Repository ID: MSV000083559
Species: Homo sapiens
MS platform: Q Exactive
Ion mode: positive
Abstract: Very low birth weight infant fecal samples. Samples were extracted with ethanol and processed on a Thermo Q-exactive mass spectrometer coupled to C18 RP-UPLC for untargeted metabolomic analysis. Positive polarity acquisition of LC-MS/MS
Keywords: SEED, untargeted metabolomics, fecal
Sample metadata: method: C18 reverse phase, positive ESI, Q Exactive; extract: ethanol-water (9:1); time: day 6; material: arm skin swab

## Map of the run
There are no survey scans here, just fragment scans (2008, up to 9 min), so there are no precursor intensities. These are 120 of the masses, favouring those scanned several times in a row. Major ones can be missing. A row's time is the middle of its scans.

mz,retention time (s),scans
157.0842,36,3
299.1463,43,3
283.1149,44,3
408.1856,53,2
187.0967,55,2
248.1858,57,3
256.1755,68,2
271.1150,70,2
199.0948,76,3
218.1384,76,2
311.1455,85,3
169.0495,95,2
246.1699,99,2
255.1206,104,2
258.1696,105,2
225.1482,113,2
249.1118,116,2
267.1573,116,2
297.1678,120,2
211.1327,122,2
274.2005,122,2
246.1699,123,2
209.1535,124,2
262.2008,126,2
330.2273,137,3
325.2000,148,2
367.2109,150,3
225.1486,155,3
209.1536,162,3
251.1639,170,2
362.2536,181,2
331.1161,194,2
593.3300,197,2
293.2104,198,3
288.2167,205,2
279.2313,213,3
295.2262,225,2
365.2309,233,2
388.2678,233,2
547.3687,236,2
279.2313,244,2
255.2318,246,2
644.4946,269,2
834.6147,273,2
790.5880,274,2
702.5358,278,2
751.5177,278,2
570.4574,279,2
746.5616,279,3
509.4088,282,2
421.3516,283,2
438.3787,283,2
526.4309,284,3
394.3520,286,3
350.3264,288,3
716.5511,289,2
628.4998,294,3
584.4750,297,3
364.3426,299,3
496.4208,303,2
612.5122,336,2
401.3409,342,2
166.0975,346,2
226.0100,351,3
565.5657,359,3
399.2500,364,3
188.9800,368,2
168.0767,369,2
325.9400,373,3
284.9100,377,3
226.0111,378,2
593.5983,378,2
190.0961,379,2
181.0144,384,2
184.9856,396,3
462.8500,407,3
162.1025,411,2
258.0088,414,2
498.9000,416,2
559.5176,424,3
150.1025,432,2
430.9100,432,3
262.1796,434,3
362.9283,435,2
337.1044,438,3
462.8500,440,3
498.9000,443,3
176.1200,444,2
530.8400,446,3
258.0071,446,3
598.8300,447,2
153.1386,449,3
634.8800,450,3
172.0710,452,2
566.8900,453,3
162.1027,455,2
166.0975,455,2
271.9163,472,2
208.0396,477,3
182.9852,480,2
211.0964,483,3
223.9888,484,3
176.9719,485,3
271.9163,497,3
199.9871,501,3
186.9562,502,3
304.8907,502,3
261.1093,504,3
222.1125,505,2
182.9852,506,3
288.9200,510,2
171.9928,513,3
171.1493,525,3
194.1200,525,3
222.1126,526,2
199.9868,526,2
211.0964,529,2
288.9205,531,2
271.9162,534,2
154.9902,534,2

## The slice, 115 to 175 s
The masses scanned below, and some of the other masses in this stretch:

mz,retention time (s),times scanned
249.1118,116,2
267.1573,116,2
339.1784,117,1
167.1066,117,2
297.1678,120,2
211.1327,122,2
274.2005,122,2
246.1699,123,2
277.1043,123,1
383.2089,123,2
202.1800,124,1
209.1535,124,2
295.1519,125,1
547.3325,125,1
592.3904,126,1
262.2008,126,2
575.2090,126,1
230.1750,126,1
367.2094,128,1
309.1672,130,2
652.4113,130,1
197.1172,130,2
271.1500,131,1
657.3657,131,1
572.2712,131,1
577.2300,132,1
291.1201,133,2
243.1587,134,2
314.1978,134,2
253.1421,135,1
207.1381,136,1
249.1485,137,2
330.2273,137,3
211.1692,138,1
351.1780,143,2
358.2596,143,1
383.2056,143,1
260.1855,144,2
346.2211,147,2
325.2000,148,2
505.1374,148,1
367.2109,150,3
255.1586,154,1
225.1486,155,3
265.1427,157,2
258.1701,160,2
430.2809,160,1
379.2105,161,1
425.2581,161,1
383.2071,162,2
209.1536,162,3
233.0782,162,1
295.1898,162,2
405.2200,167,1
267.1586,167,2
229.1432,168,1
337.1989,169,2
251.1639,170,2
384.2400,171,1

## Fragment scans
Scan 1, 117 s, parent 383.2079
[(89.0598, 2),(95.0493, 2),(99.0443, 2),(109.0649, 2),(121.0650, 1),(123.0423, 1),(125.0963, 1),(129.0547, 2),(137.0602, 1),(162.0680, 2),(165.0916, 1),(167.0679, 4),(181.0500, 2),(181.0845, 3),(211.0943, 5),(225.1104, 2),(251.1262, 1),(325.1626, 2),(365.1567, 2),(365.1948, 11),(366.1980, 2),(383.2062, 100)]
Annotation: Formula candidates: C21H27N4O3+ 0.71. The first would be C21H26N4O3 as [M+H]+. Assuming C21H27N4O3+: fragments: 365.1948 C21H25N4O2+, 165.0916 C10H13O2+, 137.0602 C8H9O2+, 129.0547 C6H9O3+, 125.0963 C8H13O+, 121.0650 C8H9O+, 109.0649 C7H9O+, 99.0443 C5H7O2+, 95.0493 C6H7O+.

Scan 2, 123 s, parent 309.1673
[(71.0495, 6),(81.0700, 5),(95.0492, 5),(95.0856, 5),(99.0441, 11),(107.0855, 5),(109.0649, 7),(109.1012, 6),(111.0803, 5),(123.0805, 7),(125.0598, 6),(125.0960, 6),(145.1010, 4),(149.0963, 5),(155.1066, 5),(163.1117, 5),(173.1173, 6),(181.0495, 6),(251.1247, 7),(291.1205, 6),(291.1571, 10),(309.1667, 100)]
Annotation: Ion C15H26NaO5+, likely [M+Na]+ of C15H26O5; structure open. This scan alone may not settle the call. (p = 0.87).
Assigned peaks: 71.0495 = C4H7O+; 81.0700 = C6H9+; 95.0492 = C6H7O+; 95.0856 = C7H11+; 99.0441 = C5H7O2+; 107.0855 = C8H11+; 109.0649 = C7H9O+; 109.1012 = C8H13+; 111.0803 = C7H11O+; 123.0805 = C8H11O+; 125.0598 = C7H9O2+; 125.0960 = C8H13O+; 145.1010 = C11H13+; 149.0963 = C10H13O+; 155.1066 = C9H15O2+; 163.1117 = C11H15O+; 173.1173 = C9H17O3+; 251.1247 = C12H20NaO4+ (loss of C3H6O); 291.1571 = C15H24NaO4+ (loss of H2O); 309.1667 = precursor

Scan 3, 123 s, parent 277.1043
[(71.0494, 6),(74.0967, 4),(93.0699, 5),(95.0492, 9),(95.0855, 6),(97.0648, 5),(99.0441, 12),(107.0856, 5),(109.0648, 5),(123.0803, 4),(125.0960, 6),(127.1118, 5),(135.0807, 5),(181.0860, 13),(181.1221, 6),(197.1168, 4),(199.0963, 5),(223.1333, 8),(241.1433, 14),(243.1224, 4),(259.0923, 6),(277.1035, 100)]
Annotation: Ion C13H18NaO5+, likely [M+Na]+ of C13H18O5; structure open. (p = 0.77).
Assigned peaks: 71.0494 = C4H7O+; 93.0699 = C7H9+; 95.0492 = C6H7O+; 95.0855 = C7H11+; 97.0648 = C6H9O+; 99.0441 = C5H7O2+; 107.0856 = C8H11+; 109.0648 = C7H9O+; 123.0803 = C8H11O+; 125.0960 = C8H13O+; 127.1118 = C8H15O+; 135.0807 = C9H11O+; 181.0860 = C10H13O3+ (loss of C3H5NaO2); 181.1221 = C11H17O2+ (loss of C2HNaO3); 197.1168 = C11H17O3+ (loss of C2HNaO2); 199.0963 = C10H15O4+ (loss of C3H3NaO); 259.0923 = C13H16NaO4+ (loss of H2O); 277.1035 = precursor

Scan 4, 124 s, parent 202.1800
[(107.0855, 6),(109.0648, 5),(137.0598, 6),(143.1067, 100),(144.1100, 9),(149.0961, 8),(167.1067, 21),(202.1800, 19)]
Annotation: Tentatively Hexanoylcholine, CCCCCC(=O)OCC[N+](C)(C)C or a related isomer (C11H24NO2, [M]+). (p = 0.51). Likely class: Organonitrogen compounds.
Structure candidates for C11H24NO2 [M]+, most likely first: Hexanoylcholine, CCCCCC(=O)OCC[N+](C)(C)C, p=41%; not listed, p=59%
Assigned peaks: 107.0855 = C8H11+; 109.0648 = C7H9O+; 143.1067 = C8H15O2+ (loss of C3H9N); 202.1800 = precursor

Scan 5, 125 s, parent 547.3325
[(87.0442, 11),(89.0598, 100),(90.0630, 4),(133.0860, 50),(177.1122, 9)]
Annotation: Likely dodecaethylene glycol, OCCOCCOCCOCCOCCOCCOCCOCCOCCOCCOCCOCCO (C24H50O13, [M+H]+). (p = 0.84). Likely class: Organooxygen compounds.
Structure candidates for C24H50O13 [M+H]+, most likely first: dodecaethylene glycol, OCCOCCOCCOCCOCCOCCOCCOCCOCCOCCOCCOCCO, p=84%; not listed, p=16%
Assigned peaks: 87.0442 = C4H7O2+; 89.0598 = C4H9O2+ from *CCOCCO; 133.0860 = C6H13O3+ from *CCOCCOCCO; 177.1122 = C8H17O4+ from *CCOCCOCCOCCO

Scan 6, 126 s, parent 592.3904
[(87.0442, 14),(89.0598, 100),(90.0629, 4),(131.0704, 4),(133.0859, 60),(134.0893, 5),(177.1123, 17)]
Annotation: Ion C26H58NO13+, likely [M+NH4]+ of C26H54O13; structure open. (p = 0.76). Likely class: Organooxygen compounds.
Structure candidates for C26H54O13 [M+NH4]+, most likely first: CCOCCOCCOCCOCCOCCOCCOCCOCCOCCOCCOCCOCCO, p=43%; OCCOCCOCCOCCOCCOCCCCOCCOCCOCCOCCOCCOCCO, p=5%; not listed, p=52%
Assigned peaks: 87.0442 = C4H7O2+; 89.0598 = C4H9O2+; 131.0704 = C6H11O3+; 133.0859 = C6H13O3+; 177.1123 = C8H17O4+

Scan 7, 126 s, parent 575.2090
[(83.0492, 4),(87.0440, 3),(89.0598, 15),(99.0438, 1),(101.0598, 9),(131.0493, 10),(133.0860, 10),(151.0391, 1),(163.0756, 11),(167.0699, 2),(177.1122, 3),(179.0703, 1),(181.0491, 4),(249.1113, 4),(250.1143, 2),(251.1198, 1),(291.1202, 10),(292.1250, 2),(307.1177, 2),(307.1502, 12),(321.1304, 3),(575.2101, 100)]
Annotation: Tentatively Lyoniside, COc1cc(C2c3c(cc(OC)c(O)c3OC)CC(CO)C2COC2OCC(O)C(O)C2O)cc(OC)c1O or a related isomer (C27H36O12, [M+Na]+). (p = 0.59).
Structure candidates for C27H36O12 [M+Na]+, most likely first: Lyoniside, COc1cc(C2c3c(cc(OC)c(O)c3OC)CC(CO)C2COC2OCC(O)C(O)C2O)cc(OC)c1O, p=18%; not listed, p=82%
Assigned peaks: 83.0492 = C5H7O+; 87.0440 = C4H7O2+; 89.0598 = C4H9O2+; 99.0438 = C5H7O2+; 101.0598 = C5H9O2+; 131.0493 = C9H7O+; 133.0860 = C6H13O3+; 151.0391 = C8H7O3+; 163.0756 = C10H11O2+; 167.0699 = C9H11O3+; 177.1122 = C8H17O4+; 179.0703 = C10H11O3+; 181.0491 = C9H9O4+; 291.1202 = C14H20NaO5+; 307.1177 = C16H19O6+; 321.1304 = C15H22NaO6+; 575.2101 = precursor

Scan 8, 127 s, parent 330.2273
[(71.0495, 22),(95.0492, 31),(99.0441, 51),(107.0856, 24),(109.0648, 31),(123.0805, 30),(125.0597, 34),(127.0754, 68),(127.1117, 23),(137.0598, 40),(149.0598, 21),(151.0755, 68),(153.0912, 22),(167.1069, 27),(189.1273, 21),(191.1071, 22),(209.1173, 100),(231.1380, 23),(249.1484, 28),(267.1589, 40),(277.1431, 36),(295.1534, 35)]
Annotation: Ion formula probably C17H32NO5+. This scan alone may not settle the call. (p = 0.69).
Assigned peaks: 71.0495 = C4H7O+; 95.0492 = C6H7O+; 99.0441 = C5H7O2+; 107.0856 = C8H11+; 109.0648 = C7H9O+; 123.0805 = C8H11O+; 125.0597 = C7H9O2+; 127.0754 = C7H11O2+; 127.1117 = C8H15O+; 137.0598 = C8H9O2+; 149.0598 = C9H9O2+; 151.0755 = C9H11O2+; 153.0912 = C9H13O2+; 167.1069 = C10H15O2+; 231.1380 = C15H19O2+; 249.1484 = C15H21O3+; 267.1589 = C15H23O4+

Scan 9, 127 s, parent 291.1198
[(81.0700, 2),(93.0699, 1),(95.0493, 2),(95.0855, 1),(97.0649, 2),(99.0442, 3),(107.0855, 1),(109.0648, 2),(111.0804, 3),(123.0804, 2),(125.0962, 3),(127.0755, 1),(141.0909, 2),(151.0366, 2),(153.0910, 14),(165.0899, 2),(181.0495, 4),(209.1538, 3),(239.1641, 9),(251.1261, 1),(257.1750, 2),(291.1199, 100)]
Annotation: Ion formula probably C14H20NaO5+. May be an in-source fragment. (p = 0.82).
Assigned peaks: 81.0700 = C6H9+; 93.0699 = C7H9+; 95.0493 = C6H7O+; 95.0855 = C7H11+; 97.0649 = C6H9O+; 99.0442 = C5H7O2+; 107.0855 = C8H11+; 109.0648 = C7H9O+; 111.0804 = C7H11O+; 123.0804 = C8H11O+; 125.0962 = C8H13O+; 127.0755 = C7H11O2+; 141.0909 = C8H13O2+; 151.0366 = C6H8NaO3+; 153.0910 = C9H13O2+; 165.0899 = C10H13O2+; 181.0495 = C9H9O4+; 291.1199 = precursor

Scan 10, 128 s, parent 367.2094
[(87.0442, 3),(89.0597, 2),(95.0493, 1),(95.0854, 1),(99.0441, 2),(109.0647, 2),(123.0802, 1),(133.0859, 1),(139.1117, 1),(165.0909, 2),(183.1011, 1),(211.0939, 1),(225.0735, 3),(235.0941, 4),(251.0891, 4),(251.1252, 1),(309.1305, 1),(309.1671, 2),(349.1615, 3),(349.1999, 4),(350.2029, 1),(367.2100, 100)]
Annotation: Ion C20H31O6+, likely [M+H]+ of C20H30O6; structure open. This scan alone may not settle the call. (p = 0.75).
Assigned peaks: 87.0442 = C4H7O2+; 89.0597 = C4H9O2+; 95.0493 = C6H7O+; 95.0854 = C7H11+; 99.0441 = C5H7O2+; 109.0647 = C7H9O+; 123.0802 = C8H11O+; 133.0859 = C6H13O3+; 139.1117 = C9H15O+; 165.0909 = C10H13O2+; 183.1011 = C10H15O3+; 349.1999 = C20H29O5+ (loss of H2O); 367.2100 = precursor

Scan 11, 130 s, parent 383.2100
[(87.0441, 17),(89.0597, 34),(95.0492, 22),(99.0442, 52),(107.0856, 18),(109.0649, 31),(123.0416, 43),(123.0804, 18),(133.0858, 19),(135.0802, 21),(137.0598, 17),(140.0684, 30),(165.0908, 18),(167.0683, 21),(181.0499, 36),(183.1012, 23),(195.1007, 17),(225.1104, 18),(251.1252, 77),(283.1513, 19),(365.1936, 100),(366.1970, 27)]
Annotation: Fragments with one fitting formula: 107.0856 C8H11+, 89.0597 C4H9O2+, 87.0441 C4H7O2+. Possible markers: 89.0597 (polyethylene glycol unit).

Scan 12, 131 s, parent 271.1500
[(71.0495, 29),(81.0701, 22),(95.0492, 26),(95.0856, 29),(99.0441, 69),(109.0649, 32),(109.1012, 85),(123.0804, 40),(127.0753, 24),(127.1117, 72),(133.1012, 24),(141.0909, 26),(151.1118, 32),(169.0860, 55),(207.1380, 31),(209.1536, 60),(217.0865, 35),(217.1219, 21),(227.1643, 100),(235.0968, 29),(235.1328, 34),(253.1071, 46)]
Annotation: Ion formula probably C12H24NaO5+. This scan alone may not settle the call. (p = 0.67).
Assigned peaks: 71.0495 = C4H7O+; 81.0701 = C6H9+; 95.0492 = C6H7O+; 95.0856 = C7H11+; 99.0441 = C5H7O2+; 109.0649 = C7H9O+; 109.1012 = C8H13+; 123.0804 = C8H11O+; 127.0753 = C7H11O2+; 127.1117 = C8H15O+; 133.1012 = C10H13+; 141.0909 = C8H13O2+; 151.1118 = C10H15O+; 169.0860 = C9H13O3+

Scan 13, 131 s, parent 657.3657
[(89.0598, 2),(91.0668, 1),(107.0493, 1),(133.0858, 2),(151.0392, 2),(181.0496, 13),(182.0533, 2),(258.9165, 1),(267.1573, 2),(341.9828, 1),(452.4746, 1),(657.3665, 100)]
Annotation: Likely HO-PEG14-OH, OCCOCCOCCOCCOCCOCCOCCOCCOCCOCCOCCOCCOCCOCCO (C28H58O15, [M+Na]+). This scan alone may not settle the call. (p = 0.72).
Structure candidates for C28H58O15 [M+Na]+, most likely first: HO-PEG14-OH, OCCOCCOCCOCCOCCOCCOCCOCCOCCOCCOCCOCCOCCOCCO, p=72%; not listed, p=28%
Assigned peaks: 89.0598 = C4H9O2+ from *CCOCCO; 107.0493 = C7H7O+; 133.0858 = C6H13O3+ from *CCOCCOCCO; 151.0392 = C8H7O3+; 181.0496 = C9H9O4+; 657.3665 = precursor

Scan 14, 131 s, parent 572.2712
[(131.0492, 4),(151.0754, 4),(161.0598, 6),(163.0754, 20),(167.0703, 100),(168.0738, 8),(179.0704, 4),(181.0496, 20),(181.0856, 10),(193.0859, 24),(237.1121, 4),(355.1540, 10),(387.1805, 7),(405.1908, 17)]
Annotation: Tentatively Ssioriside, COc1cc(CC(CO)C(COC2OCC(O)C(O)C2O)Cc2cc(OC)c(O)c(OC)c2)cc(OC)c1O or a related isomer (C27H38O12, [M+NH4]+). (p = 0.68). Likely class: Lignan glycosides.
Assigned peaks: 131.0492 = C9H7O+; 151.0754 = C9H11O2+; 161.0598 = C10H9O2+; 163.0754 = C10H11O2+; 167.0703 = C9H11O3+; 179.0704 = C10H11O3+; 181.0496 = C9H9O4+; 181.0856 = C10H13O3+; 193.0859 = C11H13O3+; 237.1121 = C13H17O4+; 405.1908 = C22H29O7+

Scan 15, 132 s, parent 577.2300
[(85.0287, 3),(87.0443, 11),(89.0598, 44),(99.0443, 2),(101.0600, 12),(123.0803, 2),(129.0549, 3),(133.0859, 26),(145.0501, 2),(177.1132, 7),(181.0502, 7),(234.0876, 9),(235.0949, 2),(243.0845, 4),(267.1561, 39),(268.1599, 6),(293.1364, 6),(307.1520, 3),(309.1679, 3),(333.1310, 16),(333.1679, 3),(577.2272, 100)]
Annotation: Elutes with scan 14, and together they fit one molecule, C27H38O12, as [M+NH4]+ there and [M+Na]+ here. The ion is then C27H38NaO12+.
Structure candidates for C27H38O12 [M+Na]+, most likely first: Ssioriside, COc1cc(CC(CO)C(COC2OCC(O)C(O)C2O)Cc2cc(OC)c(O)c(OC)c2)cc(OC)c1O, p=26%; COc1cc(CC(COC2OCC(O)C(O)C2O)Oc2c(OC)cc(CCCO)cc2OC)cc(OC)c1O (in silico), p=4%; not listed, p=70%
Assigned peaks: 85.0287 = C4H5O2+; 87.0443 = C4H7O2+; 89.0598 = C4H9O2+; 99.0443 = C5H7O2+; 101.0600 = C5H9O2+; 123.0803 = C8H11O+; 129.0549 = C6H9O3+; 133.0859 = C6H13O3+; 145.0501 = C6H9O4+; 177.1132 = C8H17O4+; 181.0502 = C9H9O4+; 267.1561 = C13H24NaO4+; 577.2272 = precursor

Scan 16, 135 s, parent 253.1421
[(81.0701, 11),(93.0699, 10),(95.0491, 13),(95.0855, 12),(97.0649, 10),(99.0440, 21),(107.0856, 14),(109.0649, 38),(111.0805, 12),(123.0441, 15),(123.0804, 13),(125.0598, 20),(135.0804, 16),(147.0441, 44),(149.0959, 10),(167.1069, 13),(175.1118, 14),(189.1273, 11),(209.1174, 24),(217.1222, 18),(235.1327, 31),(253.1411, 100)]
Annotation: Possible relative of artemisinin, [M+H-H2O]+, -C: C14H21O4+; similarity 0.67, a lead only. Formula candidates: C14H21O4+ 0.83. The first would be C14H20O4 as [M+H]+. Assuming C14H21O4+: assigned ions: 235.1327 C14H19O3+, 217.1222 C14H17O2+, 209.1174 C12H17O3+, 189.1273 C13H17O+, 175.1118 C12H15O+, 167.1069 C10H15O2+, 149.0959 C10H13O+, 135.0804 C9H11O+, 125.0598 C7H9O2+, 123.0804 C8H11O+, 123.0441 C7H7O2+, 111.0805 C7H11O+, 109.0649 C7H9O+, 107.0856 C8H11+, 99.0440 C5H7O2+, 97.0649 C6H9O+, 95.0855 C7H11+, 95.0491 C6H7O+, 93.0699 C7H9+, 81.0701 C6H9+. Neutral losses: H2O to 235.1327, 2 H2O to 217.1222, CH2O2 + H2O to 189.1273, C6H10O4 to 107.0856.

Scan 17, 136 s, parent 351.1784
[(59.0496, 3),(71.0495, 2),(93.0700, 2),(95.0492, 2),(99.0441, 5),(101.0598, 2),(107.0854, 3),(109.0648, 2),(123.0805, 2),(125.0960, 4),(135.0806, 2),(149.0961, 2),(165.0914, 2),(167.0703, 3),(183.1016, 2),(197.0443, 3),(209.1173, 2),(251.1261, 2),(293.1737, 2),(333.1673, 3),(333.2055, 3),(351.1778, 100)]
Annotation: Ion C17H28NaO6+, likely [M+Na]+ of C17H28O6; structure open. This scan alone may not settle the call. (p = 0.74).
Assigned peaks: 59.0496 = C3H7O+; 71.0495 = C4H7O+; 93.0700 = C7H9+; 95.0492 = C6H7O+; 99.0441 = C5H7O2+; 101.0598 = C5H9O2+; 107.0854 = C8H11+; 109.0648 = C7H9O+; 123.0805 = C8H11O+; 125.0960 = C8H13O+; 135.0806 = C9H11O+; 149.0961 = C10H13O+; 165.0914 = C10H13O2+; 167.0703 = C9H11O3+; 183.1016 = C10H15O3+; 197.0443 = C9H9O5+; 209.1173 = C12H17O3+; 333.1673 = C17H26NaO5+ (loss of H2O); 351.1778 = precursor

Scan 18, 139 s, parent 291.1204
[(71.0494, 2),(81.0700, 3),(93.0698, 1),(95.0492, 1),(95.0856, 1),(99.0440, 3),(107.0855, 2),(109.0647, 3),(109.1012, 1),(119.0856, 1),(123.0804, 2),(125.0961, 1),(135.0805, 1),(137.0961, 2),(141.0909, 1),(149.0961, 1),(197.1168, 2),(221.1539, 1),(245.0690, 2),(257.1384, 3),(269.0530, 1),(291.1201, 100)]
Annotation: Ion C14H20NaO5+, likely [M+Na]+ of C14H20O5; structure open. This scan alone may not settle the call. (p = 0.73).
Assigned peaks: 71.0494 = C4H7O+; 81.0700 = C6H9+; 93.0698 = C7H9+; 95.0492 = C6H7O+; 95.0856 = C7H11+; 99.0440 = C5H7O2+; 107.0855 = C8H11+; 109.0647 = C7H9O+; 109.1012 = C8H13+; 119.0856 = C9H11+; 123.0804 = C8H11O+; 125.0961 = C8H13O+; 135.0805 = C9H11O+; 137.0961 = C9H13O+; 141.0909 = C8H13O2+; 149.0961 = C10H13O+; 197.1168 = C11H17O3+ (loss of C3H3NaO2); 291.1201 = precursor

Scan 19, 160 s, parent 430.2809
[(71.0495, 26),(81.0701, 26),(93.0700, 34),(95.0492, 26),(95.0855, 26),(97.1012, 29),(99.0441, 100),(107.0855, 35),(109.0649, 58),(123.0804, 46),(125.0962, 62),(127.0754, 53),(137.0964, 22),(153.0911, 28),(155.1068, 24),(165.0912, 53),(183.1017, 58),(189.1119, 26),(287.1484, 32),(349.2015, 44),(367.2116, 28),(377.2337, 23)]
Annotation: Ion C22H40NO7+, likely [M+NH4]+ of C22H36O7; structure open. This scan alone may not settle the call. (p = 0.86).
Assigned peaks: 71.0495 = C4H7O+; 81.0701 = C6H9+; 93.0700 = C7H9+; 95.0492 = C6H7O+; 95.0855 = C7H11+; 97.1012 = C7H13+; 99.0441 = C5H7O2+; 107.0855 = C8H11+; 109.0649 = C7H9O+; 123.0804 = C8H11O+; 125.0962 = C8H13O+; 127.0754 = C7H11O2+; 137.0964 = C9H13O+; 153.0911 = C9H13O2+; 155.1068 = C9H15O2+; 165.0912 = C10H13O2+; 183.1017 = C10H15O3+; 189.1119 = C9H17O4+; 287.1484 = C14H23O6+; 349.2015 = C20H29O5+; 367.2116 = C20H31O6+; 377.2337 = C22H33O5+ (loss of 2 H2O + NH3)

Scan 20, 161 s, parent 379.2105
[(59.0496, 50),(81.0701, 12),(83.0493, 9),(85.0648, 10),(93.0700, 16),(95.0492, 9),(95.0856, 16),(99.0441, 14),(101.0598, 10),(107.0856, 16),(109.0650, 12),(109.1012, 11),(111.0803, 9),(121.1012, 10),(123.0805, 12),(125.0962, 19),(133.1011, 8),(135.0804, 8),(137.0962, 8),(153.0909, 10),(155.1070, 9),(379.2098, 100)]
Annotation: Ion formula probably C19H32NaO6+. This ion alone may not settle the call. (p = 0.71).
Assigned peaks: 59.0496 = C3H7O+; 81.0701 = C6H9+; 83.0493 = C5H7O+; 85.0648 = C5H9O+; 93.0700 = C7H9+; 95.0492 = C6H7O+; 95.0856 = C7H11+; 99.0441 = C5H7O2+; 101.0598 = C5H9O2+; 107.0856 = C8H11+; 109.0650 = C7H9O+; 109.1012 = C8H13+; 111.0803 = C7H11O+; 121.1012 = C9H13+; 123.0805 = C8H11O+; 125.0962 = C8H13O+; 133.1011 = C10H13+; 135.0804 = C9H11O+; 137.0962 = C9H13O+; 153.0909 = C9H13O2+; 155.1070 = C9H15O2+; 379.2098 = precursor

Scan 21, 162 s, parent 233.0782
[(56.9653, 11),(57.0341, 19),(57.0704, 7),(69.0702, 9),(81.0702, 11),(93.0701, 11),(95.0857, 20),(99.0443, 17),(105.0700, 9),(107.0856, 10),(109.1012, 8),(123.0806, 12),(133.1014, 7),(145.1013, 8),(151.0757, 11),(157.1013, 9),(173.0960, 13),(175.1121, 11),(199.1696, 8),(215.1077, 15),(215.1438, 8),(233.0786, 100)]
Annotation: Ion formula probably C11H14NaO4+. (p = 0.63).
Assigned peaks: 57.0341 = C3H5O+; 57.0704 = C4H9+; 69.0702 = C5H9+; 81.0702 = C6H9+; 93.0701 = C7H9+; 95.0857 = C7H11+; 99.0443 = C5H7O2+; 105.0700 = C8H9+; 107.0856 = C8H11+; 109.1012 = C8H13+; 123.0806 = C8H11O+; 151.0757 = C9H11O2+ (loss of C2H3NaO2); 233.0786 = precursor

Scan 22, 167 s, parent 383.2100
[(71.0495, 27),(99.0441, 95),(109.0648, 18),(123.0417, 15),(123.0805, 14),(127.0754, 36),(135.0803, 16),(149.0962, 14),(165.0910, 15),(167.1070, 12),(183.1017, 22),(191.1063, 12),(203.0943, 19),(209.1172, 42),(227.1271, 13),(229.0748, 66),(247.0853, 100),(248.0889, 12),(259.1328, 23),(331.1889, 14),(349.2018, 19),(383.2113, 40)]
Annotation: Unknown.

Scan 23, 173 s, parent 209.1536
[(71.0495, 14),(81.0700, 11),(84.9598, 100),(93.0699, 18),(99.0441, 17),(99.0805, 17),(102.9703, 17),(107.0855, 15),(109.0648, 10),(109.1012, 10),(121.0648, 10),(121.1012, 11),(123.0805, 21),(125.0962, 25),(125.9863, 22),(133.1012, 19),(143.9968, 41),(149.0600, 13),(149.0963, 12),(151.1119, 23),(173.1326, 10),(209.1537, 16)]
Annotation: Ion C13H21O2+, likely [M+H]+ of C13H20O2; structure open. (p = 0.79).
Structure candidates for C13H20O2 [M+H]+, most likely first: CC(=O)C=CC12OC1(C)CCCC2(C)C, p=25%; hydroxy-beta-ionone, CC(=O)C=CC1=C(C)CC(O)CC1(C)C, p=9%; not listed, p=66%
Assigned peaks: 71.0495 = C4H7O+; 81.0700 = C6H9+; 93.0699 = C7H9+; 99.0441 = C5H7O2+; 99.0805 = C6H11O+; 107.0855 = C8H11+; 109.0648 = C7H9O+; 109.1012 = C8H13+; 121.0648 = C8H9O+ (loss of C5H12O); 121.1012 = C9H13+ (loss of C4H8O2); 123.0805 = C8H11O+ (loss of C5H10O); 125.0962 = C8H13O+ (loss of C5H8O); 133.1012 = C10H13+ (loss of C3H8O2); 149.0963 = C10H13O+ (loss of C3H8O); 151.1119 = C10H15O+ (loss of C3H6O); 173.1326 = C13H17+ (loss of 2 H2O); 209.1537 = precursor

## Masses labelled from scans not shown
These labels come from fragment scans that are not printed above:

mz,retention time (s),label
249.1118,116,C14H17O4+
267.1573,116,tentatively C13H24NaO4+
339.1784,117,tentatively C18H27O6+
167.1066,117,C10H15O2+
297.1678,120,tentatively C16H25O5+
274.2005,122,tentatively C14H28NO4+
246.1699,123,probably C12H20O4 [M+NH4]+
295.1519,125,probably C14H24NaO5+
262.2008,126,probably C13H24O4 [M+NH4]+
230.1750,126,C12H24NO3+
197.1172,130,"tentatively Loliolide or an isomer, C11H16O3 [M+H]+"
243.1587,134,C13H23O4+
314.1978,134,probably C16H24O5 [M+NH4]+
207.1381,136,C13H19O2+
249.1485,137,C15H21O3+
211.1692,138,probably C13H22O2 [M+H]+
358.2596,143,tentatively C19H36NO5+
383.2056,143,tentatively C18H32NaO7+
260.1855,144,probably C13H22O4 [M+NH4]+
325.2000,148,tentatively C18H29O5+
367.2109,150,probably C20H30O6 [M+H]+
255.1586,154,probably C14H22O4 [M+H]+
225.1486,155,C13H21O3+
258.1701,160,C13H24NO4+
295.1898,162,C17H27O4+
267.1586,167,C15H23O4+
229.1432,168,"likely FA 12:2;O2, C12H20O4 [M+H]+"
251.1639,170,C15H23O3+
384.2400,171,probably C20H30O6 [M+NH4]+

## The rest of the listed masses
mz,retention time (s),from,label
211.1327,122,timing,probably [M+H-H2O]+ of the molecule that gives 246.1699 (C12H20O4)
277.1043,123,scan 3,probably C13H18O5 [M+Na]+
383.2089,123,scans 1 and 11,not assigned
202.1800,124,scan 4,"tentatively Hexanoylcholine or an isomer, C11H24NO2 [M]+"
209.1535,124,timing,probably [M+H-2H2O]+ of the molecule that gives 262.2008 (C13H24O4)
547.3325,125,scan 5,"likely dodecaethylene glycol, C24H50O13 [M+H]+, usually a lab contaminant"
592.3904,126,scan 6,"probably C26H54O13 [M+NH4]+, in a PEG-type series, so probably a contaminant"
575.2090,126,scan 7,"tentatively Lyoniside or an isomer, C27H36O12 [M+Na]+"
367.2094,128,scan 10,probably C20H30O6 [M+H]+
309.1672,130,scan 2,probably C15H26O5 [M+Na]+
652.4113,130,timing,"probably [M+NH4]+ of the molecule that gives 657.3657 (likely HO-PEG14-OH), usually a lab contaminant"
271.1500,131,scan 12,tentatively C12H24NaO5+
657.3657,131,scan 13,"likely HO-PEG14-OH, C28H58O15 [M+Na]+, usually a lab contaminant"
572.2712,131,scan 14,"tentatively Ssioriside or an isomer, C27H38O12 [M+NH4]+"
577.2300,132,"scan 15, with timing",probably [M+Na]+ of the molecule that gives 572.2712 (tentatively Ssioriside or an isomer)
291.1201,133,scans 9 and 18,probably C14H20O5 [M+Na]+
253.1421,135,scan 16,not assigned
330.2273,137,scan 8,tentatively C17H32NO5+
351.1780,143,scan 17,probably C17H28O6 [M+Na]+
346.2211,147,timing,probably [M+NH4]+ of the molecule that gives 351.1780 (C17H28O6)
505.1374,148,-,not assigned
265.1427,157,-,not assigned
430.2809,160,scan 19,probably C22H36O7 [M+NH4]+
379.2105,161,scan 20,tentatively C19H32NaO6+
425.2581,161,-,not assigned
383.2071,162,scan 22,not assigned
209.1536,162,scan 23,probably C13H20O2 [M+H]+
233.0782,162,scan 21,tentatively C11H14NaO4+
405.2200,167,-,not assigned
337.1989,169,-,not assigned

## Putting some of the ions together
- At 123 s, 2 masses probably come from one molecule, C12H20O4: 246.1699 [M+NH4]+ and 211.1327 [M+H-H2O]+.
- At 126 s, 2 masses probably come from one molecule, C13H24O4: 262.2008 [M+NH4]+ and 209.1535 [M+H-2H2O]+.
- At 131 s, 2 masses probably come from one molecule, likely HO-PEG14-OH (C28H58O15), usually a lab contaminant: 657.3657 [M+Na]+ and 652.4113 [M+NH4]+.
- At 131 s, 2 masses probably come from one molecule, tentatively Ssioriside or an isomer (C27H38O12): 572.2712 [M+NH4]+ and 577.2300 [M+Na]+.
- At 143 s, 2 masses probably come from one molecule, C17H28O6: 351.1780 [M+Na]+ and 346.2211 [M+NH4]+.